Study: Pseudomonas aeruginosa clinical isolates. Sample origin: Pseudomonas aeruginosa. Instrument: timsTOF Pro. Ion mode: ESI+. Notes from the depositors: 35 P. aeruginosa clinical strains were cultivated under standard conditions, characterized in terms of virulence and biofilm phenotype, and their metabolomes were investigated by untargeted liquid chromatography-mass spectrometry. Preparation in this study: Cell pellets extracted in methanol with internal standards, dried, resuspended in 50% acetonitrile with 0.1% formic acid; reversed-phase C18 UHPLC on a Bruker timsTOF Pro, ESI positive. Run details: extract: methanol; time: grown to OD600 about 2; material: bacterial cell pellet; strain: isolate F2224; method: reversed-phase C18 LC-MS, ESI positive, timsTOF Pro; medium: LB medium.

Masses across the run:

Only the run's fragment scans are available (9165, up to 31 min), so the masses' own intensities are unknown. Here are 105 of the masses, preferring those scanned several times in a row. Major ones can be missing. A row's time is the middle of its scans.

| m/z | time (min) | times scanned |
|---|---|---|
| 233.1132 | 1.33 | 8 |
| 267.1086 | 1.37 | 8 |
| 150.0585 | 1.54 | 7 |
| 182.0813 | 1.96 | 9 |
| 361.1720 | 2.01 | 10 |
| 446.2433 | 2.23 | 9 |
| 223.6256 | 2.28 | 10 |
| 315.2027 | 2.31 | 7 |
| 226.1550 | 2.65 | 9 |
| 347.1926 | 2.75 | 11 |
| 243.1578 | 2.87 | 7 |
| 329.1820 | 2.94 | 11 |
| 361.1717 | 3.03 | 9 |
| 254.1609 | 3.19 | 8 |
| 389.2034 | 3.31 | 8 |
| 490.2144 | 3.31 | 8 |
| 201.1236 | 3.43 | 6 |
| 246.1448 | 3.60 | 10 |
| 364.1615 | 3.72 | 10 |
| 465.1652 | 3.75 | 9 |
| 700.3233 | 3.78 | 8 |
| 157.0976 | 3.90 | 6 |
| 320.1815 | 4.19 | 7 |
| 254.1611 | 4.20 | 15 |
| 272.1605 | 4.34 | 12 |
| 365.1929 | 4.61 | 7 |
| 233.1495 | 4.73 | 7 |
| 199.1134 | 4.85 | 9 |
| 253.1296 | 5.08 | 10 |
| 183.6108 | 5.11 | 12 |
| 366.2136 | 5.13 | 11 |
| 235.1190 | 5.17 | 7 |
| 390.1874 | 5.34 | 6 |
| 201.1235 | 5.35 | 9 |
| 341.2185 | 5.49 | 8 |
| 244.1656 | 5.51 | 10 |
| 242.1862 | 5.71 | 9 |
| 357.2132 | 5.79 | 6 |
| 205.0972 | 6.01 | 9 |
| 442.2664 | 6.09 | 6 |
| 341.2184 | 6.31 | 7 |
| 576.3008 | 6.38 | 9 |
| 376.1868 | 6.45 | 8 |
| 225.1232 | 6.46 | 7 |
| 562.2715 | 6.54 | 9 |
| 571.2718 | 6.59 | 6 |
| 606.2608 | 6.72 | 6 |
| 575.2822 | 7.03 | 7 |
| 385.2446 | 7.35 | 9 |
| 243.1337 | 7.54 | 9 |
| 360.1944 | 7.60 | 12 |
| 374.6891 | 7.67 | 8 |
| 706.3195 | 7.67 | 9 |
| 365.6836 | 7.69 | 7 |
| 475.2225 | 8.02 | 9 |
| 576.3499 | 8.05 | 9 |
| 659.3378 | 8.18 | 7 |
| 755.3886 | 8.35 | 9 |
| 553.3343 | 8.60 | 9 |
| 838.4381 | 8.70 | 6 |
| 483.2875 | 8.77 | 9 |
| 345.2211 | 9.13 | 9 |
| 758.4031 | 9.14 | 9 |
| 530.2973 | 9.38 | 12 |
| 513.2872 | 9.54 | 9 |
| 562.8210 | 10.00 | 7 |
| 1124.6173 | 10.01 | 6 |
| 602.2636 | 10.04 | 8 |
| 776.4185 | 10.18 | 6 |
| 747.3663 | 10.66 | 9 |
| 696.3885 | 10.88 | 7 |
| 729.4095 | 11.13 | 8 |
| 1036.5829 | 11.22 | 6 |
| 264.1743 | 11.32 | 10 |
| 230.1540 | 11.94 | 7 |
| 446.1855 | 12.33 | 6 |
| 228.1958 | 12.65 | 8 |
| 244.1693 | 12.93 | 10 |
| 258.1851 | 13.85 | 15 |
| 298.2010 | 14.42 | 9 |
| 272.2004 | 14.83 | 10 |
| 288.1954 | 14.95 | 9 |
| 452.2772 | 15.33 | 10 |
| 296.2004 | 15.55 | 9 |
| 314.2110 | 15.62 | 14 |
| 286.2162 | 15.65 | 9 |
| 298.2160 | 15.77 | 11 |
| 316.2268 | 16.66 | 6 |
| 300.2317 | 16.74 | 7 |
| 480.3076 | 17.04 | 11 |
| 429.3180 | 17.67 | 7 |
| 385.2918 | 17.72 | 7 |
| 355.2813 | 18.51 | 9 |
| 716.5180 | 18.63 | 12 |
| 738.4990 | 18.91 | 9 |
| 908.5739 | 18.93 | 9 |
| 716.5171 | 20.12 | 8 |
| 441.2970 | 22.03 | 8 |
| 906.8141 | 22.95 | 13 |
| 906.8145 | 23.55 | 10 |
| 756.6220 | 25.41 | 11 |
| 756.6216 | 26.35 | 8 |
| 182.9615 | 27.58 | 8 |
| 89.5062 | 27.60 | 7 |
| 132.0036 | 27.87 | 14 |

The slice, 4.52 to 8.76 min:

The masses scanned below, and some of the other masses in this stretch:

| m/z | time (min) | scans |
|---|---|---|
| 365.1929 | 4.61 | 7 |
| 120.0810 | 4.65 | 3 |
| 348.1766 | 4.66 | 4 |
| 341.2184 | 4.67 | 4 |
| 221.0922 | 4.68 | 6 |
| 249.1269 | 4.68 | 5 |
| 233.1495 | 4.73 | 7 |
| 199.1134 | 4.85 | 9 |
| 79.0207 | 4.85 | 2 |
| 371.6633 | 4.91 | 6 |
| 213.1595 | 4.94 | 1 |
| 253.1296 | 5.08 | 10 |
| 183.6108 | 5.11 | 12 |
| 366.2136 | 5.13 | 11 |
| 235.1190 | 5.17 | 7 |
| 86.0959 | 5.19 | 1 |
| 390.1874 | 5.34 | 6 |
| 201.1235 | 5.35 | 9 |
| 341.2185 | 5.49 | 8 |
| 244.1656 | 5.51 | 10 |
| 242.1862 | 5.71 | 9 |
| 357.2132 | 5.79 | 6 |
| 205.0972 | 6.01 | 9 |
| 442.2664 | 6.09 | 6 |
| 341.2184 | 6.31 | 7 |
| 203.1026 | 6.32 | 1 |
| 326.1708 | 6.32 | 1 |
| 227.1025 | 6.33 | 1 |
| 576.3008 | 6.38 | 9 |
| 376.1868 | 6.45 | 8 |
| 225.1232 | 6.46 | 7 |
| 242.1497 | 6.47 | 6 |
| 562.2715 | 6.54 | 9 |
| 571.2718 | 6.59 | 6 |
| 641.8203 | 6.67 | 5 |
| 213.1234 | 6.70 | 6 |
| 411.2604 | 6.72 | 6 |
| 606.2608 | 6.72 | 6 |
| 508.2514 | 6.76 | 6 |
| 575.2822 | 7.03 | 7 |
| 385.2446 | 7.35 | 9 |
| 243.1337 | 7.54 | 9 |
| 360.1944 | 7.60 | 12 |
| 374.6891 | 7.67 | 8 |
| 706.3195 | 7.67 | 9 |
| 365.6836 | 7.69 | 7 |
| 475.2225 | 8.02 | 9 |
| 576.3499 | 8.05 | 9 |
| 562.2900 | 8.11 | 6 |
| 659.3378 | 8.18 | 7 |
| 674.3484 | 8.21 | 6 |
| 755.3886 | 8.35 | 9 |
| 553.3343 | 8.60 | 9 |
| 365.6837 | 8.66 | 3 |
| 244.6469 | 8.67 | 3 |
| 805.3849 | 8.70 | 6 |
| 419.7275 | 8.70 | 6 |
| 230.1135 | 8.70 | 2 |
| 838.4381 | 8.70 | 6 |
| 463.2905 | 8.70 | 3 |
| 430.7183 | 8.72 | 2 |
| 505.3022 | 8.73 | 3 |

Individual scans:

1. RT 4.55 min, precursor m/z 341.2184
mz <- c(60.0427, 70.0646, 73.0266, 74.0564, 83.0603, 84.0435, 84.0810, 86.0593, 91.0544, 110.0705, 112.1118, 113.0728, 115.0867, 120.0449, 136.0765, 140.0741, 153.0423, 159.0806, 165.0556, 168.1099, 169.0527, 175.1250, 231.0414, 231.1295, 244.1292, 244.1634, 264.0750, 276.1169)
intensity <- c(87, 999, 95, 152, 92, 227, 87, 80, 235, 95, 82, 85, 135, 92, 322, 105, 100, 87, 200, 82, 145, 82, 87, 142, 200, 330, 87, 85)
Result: [M+H]+ of C16H28N4O4; a weak lead is prolylprolyllysine, NCCCCC(NC(=O)C1CCCN1C(=O)C1CCCN1)C(=O)O or something close to it. This scan alone may not settle the call. (p = 0.54).
Ranked candidates for C16H28N4O4 [M+H]+: prolylprolyllysine, NCCCCC(NC(=O)C1CCCN1C(=O)C1CCCN1)C(=O)O, p=0.28; Pro-Lys-Pro, NCCCCC(NC(=O)C1CCCN1)C(=O)N1CCCC1C(=O)O, p=0.25; Lys-Pro-Pro, NCCCCC(N)C(=O)N1CCCC1C(=O)N1CCCC1C(=O)O, p=0.05; none of these, p=0.42
Peak formulas, by exact mass: 70.0646 C4H8N+; 83.0603 C4H7N2+; 84.0810 C5H10N+; 86.0593 C4H8NO+; 91.0544 C7H7+; 110.0705 C5H8N3+; 112.1118 C7H14N+; 115.0867 C5H11N2O+; 120.0449 C7H6NO+; 136.0765 C8H10NO+; 153.0423 C7H7NO3+•; 159.0806 C11H11O+; 165.0556 C9H9O3+; 169.0527 C11H7NO+•; 244.1292 C10H18N3O4+

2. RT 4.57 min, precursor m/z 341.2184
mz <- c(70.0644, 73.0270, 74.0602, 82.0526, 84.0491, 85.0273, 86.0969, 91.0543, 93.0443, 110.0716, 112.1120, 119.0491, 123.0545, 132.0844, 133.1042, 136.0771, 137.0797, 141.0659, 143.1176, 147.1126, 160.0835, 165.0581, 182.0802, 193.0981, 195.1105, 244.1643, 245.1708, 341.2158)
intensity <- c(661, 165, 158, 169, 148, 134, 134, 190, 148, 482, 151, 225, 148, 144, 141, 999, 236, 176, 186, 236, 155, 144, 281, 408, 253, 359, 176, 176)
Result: The ion is C16H29N4O4+. This scan alone may not settle the call. (p = 0.93).
Peak formulas, by exact mass: 70.0644 C4H8N+; 74.0602 C3H8NO+; 86.0969 C5H12N+; 91.0543 C7H7+; 93.0443 C5H5N2+; 110.0716 C5H8N3+; 112.1120 C7H14N+; 119.0491 C8H7O+; 123.0545 C6H7N2O+; 141.0659 C6H9N2O2+; 143.1176 C7H15N2O+; 147.1126 C6H15N2O2+; 165.0581 C12H7N+•; 182.0802 C7H10N4O2+•; 193.0981 C10H13N2O2+; 341.2158 precursor

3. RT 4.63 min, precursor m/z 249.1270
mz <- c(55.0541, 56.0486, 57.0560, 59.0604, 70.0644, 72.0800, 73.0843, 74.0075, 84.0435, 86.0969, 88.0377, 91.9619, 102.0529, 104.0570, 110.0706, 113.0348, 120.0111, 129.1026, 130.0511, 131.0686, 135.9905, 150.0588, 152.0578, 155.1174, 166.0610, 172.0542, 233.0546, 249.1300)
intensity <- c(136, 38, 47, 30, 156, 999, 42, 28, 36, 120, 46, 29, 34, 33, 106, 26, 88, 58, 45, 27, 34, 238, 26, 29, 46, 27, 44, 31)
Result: C10H21N2O3S+; most likely C10H20N2O3S as [M+H]+. No structure assigned. This scan alone may not settle the call. (p = 0.83).
Peak formulas, by exact mass: 55.0541 C4H7+; 70.0644 C4H8N+; 72.0800 C4H10N+; 86.0969 C5H12N+; 120.0111 C3H6NO2S+; 129.1026 C6H13N2O+; 130.0511 C5H8NO3+; 150.0588 C5H12NO2S+; 249.1300 precursor

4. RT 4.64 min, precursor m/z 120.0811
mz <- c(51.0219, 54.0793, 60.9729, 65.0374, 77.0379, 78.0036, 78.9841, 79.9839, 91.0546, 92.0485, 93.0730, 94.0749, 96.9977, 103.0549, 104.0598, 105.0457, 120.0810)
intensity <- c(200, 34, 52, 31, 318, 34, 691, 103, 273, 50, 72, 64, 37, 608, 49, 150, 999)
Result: The ion is C8H10N+. May be an in-source fragment.

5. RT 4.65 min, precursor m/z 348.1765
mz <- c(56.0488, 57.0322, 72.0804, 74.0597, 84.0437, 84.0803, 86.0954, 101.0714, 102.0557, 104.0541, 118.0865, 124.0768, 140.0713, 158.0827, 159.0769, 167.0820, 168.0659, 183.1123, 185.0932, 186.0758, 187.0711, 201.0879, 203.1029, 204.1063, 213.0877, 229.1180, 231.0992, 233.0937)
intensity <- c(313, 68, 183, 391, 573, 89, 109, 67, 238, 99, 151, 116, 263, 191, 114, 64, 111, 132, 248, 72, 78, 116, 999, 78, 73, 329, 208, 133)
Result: [M+H]+ of C14H25N3O7; a weak lead is Thr-Glu-Val, CC(C)C(NC(=O)C(CCC(=O)O)NC(=O)C(N)C(C)O)C(=O)O or something close to it. (p = 0.51). Class: Carboxylic acids and derivatives.
Ranked candidates for C14H25N3O7 [M+H]+: Thr-Glu-Val, CC(C)C(NC(=O)C(CCC(=O)O)NC(=O)C(N)C(C)O)C(=O)O, p=0.38; none of these, p=0.62
Peak formulas, by exact mass: 56.0488 C3H6N+; 72.0804 C4H10N+; 74.0597 C3H8NO+; 84.0437 C4H6NO+; 84.0803 C5H10N+; 101.0714 C4H9N2O+; 102.0557 C4H8NO2+; 118.0865 C5H12NO2+; 124.0768 C7H10NO+; 140.0713 C7H10NO2+; 159.0769 C6H11N2O3+; 167.0820 C8H11N2O2+; 168.0659 C8H10NO3+; 183.1123 C9H15N2O2+; 185.0932 C8H13N2O3+; 186.0758 C8H12NO4+; 187.0711 C7H11N2O4+; 201.0879 C8H13N2O4+; 203.1029 C8H15N2O4+; 213.0877 C9H13N2O4+; 229.1180 C10H17N2O4+

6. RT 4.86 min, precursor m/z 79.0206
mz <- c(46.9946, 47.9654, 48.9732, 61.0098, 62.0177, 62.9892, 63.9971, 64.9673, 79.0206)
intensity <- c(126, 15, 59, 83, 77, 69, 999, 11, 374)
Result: Likely Dimethyl sulfoxide, C[S+](C)[O-] (C2H6OS, [M+H]+). (p = 0.78).
Ranked candidates for C2H6OS [M+H]+: Dimethyl sulfoxide, C[S+](C)[O-], p=0.78; none of these, p=0.22
Peak formulas, by exact mass: 46.9946 CH3S+; 61.0098 C2H5S+; 62.9892 CH3OS+; 79.0206 precursor

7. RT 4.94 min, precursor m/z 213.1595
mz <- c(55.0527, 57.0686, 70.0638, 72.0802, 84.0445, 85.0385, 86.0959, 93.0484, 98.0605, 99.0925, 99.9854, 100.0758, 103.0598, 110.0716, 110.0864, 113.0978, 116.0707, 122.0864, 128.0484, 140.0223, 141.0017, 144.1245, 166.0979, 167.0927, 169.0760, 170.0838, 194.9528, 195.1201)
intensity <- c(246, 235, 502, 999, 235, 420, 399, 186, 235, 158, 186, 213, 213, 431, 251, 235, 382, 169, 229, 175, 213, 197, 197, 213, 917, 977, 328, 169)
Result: Tentative composition C11H21N2O2+.

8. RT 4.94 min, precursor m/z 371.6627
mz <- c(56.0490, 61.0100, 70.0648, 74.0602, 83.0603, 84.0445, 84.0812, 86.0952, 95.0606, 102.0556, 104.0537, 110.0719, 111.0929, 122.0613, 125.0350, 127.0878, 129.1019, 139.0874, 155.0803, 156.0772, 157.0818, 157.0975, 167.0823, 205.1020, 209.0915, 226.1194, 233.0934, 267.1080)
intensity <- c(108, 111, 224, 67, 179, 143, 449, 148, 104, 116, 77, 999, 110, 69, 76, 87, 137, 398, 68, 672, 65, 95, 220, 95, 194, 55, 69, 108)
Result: Low-mass fragments fit 157.0975 C7H13N2O2+, 139.0874 C7H11N2O+, 125.0350 C5H5N2O2+, 102.0556 C4H8NO2+, 95.0606 C5H7N2+, 84.0812 C5H10N+, 84.0445 C4H6NO+, 83.0603 C4H7N2+, 74.0602 C3H8NO+, 70.0648 C4H8N+, 56.0490 C3H6N+.

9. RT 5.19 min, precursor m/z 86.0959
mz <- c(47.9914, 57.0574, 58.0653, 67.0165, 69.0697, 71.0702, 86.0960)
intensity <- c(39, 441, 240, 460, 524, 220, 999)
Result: C5H12N+; most likely C5H11N as [M+H]+. No structure assigned. (p = 0.86).
Ranked candidates for C5H11N [M+H]+: pentan-2-imine, CCCC(C)=N, p=0.05; 2-methylbutan-1-imine, CCC(C)C=N, p=0.05; none of these, p=0.90
Peak formulas, by exact mass: 58.0653 C3H8N+; 69.0697 C5H9+; 86.0960 precursor

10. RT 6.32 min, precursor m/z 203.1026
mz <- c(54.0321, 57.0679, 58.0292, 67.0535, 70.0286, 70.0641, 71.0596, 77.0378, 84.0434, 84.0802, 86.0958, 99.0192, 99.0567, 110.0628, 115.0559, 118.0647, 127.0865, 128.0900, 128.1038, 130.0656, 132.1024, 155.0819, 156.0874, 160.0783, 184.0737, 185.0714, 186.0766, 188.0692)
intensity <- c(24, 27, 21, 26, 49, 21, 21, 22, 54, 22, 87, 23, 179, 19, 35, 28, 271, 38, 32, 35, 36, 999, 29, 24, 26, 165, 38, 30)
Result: C8H15N2O4+; most likely C8H14N2O4 as [M+H]+. No structure assigned. (p = 0.81).
Peak formulas, by exact mass: 70.0286 C3H4NO+; 86.0958 C5H12N+; 127.0865 C6H11N2O+; 155.0819 C7H11N2O2+

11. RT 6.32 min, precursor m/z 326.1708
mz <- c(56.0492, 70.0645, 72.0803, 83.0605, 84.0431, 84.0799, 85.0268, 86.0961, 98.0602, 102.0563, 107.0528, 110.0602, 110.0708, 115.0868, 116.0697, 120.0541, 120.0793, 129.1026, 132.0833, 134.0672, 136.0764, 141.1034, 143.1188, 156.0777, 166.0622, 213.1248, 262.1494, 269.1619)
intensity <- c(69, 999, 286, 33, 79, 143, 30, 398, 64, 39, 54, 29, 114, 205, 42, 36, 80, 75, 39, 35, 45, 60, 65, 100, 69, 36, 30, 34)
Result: Tentative composition C15H24N3O5+. (p = 0.59).
Peak formulas, by exact mass: 56.0492 C3H6N+; 70.0645 C4H8N+; 72.0803 C4H10N+; 86.0961 C5H12N+; 98.0602 C5H8NO+; 110.0708 C5H8N3+; 115.0868 C5H11N2O+; 129.1026 C6H13N2O+; 136.0764 C8H10NO+; 141.1034 C7H13N2O+; 143.1188 C7H15N2O+; 156.0777 C6H10N3O2+; 166.0622 C7H8N3O2+

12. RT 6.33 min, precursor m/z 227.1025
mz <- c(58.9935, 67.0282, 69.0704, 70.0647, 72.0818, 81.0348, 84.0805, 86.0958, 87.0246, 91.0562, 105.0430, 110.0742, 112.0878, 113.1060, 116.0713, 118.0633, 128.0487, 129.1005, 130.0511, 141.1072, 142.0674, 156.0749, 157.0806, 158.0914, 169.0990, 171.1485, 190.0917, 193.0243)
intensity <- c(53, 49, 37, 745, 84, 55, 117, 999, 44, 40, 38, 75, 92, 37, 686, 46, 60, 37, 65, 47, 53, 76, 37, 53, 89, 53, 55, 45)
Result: C10H15N2O4+; most likely C10H14N2O4 as [M+H]+. No structure assigned. (p = 0.90).
Peak formulas, by exact mass: 67.0282 C3H3N2+; 70.0647 C4H8N+; 72.0818 C4H10N+; 84.0805 C5H10N+; 86.0958 C5H12N+; 116.0713 C5H10NO2+

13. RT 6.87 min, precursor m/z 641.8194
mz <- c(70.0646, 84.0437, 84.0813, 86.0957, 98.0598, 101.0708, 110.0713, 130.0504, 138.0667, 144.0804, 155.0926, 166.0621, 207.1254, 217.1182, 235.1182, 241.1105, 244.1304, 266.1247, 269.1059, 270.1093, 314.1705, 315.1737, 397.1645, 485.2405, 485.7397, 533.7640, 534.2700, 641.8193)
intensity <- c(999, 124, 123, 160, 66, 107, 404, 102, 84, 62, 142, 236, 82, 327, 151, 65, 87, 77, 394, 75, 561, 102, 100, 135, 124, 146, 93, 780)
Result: Low-mass fragments fit 155.0926 C6H11N4O+, 144.0804 C10H10N+, 130.0504 C5H8NO3+, 110.0713 C5H8N3+, 101.0708 C4H9N2O+, 86.0957 C5H12N+, 84.0813 C5H10N+, 84.0437 C4H6NO+, 70.0646 C4H8N+.

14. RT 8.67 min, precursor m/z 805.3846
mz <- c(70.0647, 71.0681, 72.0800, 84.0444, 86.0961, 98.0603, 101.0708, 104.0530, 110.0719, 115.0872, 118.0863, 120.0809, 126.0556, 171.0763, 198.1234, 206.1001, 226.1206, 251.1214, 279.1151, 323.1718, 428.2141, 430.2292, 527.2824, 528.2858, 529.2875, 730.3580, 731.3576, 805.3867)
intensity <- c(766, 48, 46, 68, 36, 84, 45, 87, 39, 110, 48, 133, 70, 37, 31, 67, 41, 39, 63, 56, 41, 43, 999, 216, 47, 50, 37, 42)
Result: Low-mass fragments fit 126.0556 C6H8NO2+, 120.0809 C8H10N+, 115.0872 C5H11N2O+, 98.0603 C5H8NO+, 84.0444 C4H6NO+, 70.0647 C4H8N+.

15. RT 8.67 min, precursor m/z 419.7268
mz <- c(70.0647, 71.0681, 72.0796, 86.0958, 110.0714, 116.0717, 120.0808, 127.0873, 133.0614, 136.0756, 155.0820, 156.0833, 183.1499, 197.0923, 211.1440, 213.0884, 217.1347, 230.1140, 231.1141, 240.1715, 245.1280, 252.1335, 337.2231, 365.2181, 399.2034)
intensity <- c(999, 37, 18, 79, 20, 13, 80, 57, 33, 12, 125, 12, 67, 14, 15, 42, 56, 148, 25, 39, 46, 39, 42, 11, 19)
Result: Low-mass fragments fit 155.0820 C7H11N2O2+, 127.0873 C6H11N2O+, 120.0808 C8H10N+, 86.0958 C5H12N+, 70.0647 C4H8N+.

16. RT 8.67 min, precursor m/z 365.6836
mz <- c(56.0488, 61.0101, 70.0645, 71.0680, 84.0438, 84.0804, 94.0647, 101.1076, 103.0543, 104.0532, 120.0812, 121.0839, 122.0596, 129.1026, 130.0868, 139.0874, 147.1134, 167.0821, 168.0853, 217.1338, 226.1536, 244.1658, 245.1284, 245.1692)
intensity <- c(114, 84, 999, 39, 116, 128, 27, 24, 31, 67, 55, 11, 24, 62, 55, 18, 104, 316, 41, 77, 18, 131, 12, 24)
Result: Low-mass fragments fit 147.1134 C6H15N2O2+, 130.0868 C6H12NO2+, 129.1026 C6H13N2O+, 120.0812 C8H10N+, 84.0804 C5H10N+, 84.0438 C4H6NO+, 70.0645 C4H8N+, 56.0488 C3H6N+.

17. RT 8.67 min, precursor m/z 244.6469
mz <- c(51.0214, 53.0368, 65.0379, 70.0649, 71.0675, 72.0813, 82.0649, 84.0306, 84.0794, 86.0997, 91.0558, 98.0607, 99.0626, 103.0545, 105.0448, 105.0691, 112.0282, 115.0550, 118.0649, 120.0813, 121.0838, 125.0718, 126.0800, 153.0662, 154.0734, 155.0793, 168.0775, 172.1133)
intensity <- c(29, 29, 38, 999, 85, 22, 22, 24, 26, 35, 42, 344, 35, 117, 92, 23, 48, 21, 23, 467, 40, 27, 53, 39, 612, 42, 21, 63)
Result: Unknown.

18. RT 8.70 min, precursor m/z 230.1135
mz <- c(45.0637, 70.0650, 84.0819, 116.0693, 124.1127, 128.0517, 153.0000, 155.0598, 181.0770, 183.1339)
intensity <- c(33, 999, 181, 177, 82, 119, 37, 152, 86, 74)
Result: [M+H]+ of C9H15N3O4; a weak lead is H-Gly-Gly-Pro-OH, NCC(=O)NCC(=O)N1CCCC1C(=O)O or something close to it. (p = 0.57). Class: Carboxylic acids and derivatives.
Peak formulas, by exact mass: 70.0650 C4H8N+; 84.0819 C5H10N+; 124.1127 C8H14N+

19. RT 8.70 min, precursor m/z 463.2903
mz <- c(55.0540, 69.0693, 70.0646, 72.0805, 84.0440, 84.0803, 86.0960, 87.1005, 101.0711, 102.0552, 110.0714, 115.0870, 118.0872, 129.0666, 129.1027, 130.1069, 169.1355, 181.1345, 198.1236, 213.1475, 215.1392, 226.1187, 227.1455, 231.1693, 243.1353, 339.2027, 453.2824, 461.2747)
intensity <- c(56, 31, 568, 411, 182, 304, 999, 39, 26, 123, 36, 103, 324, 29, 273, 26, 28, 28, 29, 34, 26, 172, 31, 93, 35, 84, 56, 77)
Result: Low-mass fragments fit 129.1027 C6H13N2O+, 118.0872 C5H12NO2+, 115.0870 C5H11N2O+, 102.0552 C4H8NO2+, 86.0960 C5H12N+, 84.0803 C5H10N+, 84.0440 C4H6NO+, 72.0805 C4H10N+, 70.0646 C4H8N+, 55.0540 C4H7+.

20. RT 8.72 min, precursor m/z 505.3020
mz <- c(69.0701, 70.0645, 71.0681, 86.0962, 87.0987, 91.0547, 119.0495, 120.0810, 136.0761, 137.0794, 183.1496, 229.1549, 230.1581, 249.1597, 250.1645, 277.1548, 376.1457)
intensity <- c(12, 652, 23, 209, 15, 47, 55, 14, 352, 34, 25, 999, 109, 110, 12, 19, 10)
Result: [M+H]+ of C26H40N4O6; a weak lead is CCC(C)C(NC(=O)C1CCCN1C(=O)C(NC(=O)C(N)Cc1ccc(O)cc1)C(C)CC)C(=O)O or something close to it. (p = 0.53).
Peak formulas, by exact mass: 70.0645 C4H8N+; 86.0962 C5H12N+; 91.0547 C7H7+; 119.0495 C8H7O+; 136.0761 C8H10NO+; 229.1549 C11H21N2O3+; 249.1597 C14H21N2O2+

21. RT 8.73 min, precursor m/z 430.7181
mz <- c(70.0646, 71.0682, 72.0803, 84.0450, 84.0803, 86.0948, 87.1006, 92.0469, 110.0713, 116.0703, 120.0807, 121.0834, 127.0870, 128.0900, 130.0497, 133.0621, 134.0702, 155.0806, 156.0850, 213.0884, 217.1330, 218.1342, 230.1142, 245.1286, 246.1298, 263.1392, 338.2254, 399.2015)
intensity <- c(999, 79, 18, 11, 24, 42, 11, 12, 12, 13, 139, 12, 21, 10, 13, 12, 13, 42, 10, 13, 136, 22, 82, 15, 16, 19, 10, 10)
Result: Low-mass fragments fit 120.0807 C8H10N+, 70.0646 C4H8N+.

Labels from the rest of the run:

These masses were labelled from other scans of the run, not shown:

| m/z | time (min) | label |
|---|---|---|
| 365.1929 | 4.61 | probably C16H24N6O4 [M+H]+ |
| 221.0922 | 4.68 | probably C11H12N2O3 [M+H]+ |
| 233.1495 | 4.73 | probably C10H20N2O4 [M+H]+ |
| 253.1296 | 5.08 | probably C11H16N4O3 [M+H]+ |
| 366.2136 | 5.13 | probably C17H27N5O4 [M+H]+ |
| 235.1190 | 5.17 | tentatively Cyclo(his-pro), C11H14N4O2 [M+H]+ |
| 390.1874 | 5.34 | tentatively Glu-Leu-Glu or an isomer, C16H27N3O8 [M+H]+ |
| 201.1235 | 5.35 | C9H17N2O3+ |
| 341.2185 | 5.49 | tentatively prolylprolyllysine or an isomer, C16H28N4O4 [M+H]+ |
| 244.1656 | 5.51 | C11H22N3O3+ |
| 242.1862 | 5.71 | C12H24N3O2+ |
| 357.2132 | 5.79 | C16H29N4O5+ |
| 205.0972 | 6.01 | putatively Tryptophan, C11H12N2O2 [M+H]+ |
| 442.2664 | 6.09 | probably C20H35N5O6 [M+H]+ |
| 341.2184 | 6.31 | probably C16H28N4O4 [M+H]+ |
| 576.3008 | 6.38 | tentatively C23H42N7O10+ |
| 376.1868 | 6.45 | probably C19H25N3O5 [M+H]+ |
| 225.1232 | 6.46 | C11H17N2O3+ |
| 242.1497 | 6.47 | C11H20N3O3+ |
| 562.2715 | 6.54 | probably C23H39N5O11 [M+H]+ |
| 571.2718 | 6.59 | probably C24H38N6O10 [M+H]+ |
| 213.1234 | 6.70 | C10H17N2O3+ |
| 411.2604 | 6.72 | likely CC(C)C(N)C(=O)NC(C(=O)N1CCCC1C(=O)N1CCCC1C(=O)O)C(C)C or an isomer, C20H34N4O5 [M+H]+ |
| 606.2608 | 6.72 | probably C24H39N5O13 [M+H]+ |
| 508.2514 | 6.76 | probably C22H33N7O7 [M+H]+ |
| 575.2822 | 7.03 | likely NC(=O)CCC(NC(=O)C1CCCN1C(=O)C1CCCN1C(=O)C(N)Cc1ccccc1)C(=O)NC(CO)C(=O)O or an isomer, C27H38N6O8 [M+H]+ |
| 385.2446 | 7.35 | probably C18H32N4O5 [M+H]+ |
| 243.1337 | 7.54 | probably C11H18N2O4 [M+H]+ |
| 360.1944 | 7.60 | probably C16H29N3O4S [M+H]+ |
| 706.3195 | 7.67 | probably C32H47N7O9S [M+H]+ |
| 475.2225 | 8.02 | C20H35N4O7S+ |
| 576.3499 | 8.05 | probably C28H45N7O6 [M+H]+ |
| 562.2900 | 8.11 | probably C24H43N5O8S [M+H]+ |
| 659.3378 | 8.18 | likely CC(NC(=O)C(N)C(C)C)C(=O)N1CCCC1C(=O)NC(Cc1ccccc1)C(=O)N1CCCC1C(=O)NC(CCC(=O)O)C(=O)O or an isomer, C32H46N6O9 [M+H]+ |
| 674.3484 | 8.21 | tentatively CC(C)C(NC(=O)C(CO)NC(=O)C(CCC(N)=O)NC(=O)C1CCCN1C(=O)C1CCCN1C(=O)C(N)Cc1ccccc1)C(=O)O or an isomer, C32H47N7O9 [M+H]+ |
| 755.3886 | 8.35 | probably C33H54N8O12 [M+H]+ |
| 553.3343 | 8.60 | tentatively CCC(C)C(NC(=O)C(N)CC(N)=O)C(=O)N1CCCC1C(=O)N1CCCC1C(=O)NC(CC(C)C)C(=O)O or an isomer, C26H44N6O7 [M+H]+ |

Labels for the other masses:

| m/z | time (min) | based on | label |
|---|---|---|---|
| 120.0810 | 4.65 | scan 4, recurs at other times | probably C8H10N+ (perhaps background, or a peak's tail) |
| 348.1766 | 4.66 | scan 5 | tentatively Thr-Glu-Val or an isomer, C14H25N3O7 [M+H]+ |
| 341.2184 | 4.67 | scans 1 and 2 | tentatively prolylprolyllysine or an isomer, C16H28N4O4 [M+H]+ |
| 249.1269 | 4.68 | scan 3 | probably C10H20N2O3S [M+H]+ |
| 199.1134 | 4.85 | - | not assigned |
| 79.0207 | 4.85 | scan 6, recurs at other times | likely Dimethyl sulfoxide, C2H6OS [M+H]+, usually a lab contaminant (perhaps background, or a peak's tail) |
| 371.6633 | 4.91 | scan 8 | not assigned |
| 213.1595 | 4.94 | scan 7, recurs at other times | tentatively C11H21N2O2+ (perhaps background, or a peak's tail) |
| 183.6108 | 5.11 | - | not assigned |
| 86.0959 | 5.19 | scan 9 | probably C5H11N [M+H]+ |
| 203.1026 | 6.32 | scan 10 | probably C8H14N2O4 [M+H]+ |
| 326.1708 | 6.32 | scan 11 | tentatively C15H24N3O5+ |
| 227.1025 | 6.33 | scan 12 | probably C10H14N2O4 [M+H]+ |
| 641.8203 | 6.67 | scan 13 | not assigned |
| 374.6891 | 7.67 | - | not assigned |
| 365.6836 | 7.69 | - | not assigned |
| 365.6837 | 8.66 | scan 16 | not assigned |
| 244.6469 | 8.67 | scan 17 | not assigned |
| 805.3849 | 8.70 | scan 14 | not assigned |
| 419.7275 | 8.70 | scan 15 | not assigned |
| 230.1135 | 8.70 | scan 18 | tentatively H-Gly-Gly-Pro-OH or an isomer, C9H15N3O4 [M+H]+ |
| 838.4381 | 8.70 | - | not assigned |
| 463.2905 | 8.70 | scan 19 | not assigned |
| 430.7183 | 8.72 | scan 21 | not assigned |
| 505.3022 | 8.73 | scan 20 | tentatively CCC(C)C(NC(=O)C1CCCN1C(=O)C(NC(=O)C(N)Cc1ccc(O)cc1)C(C)CC)C(=O)O or an isomer, C26H40N4O6 [M+H]+ |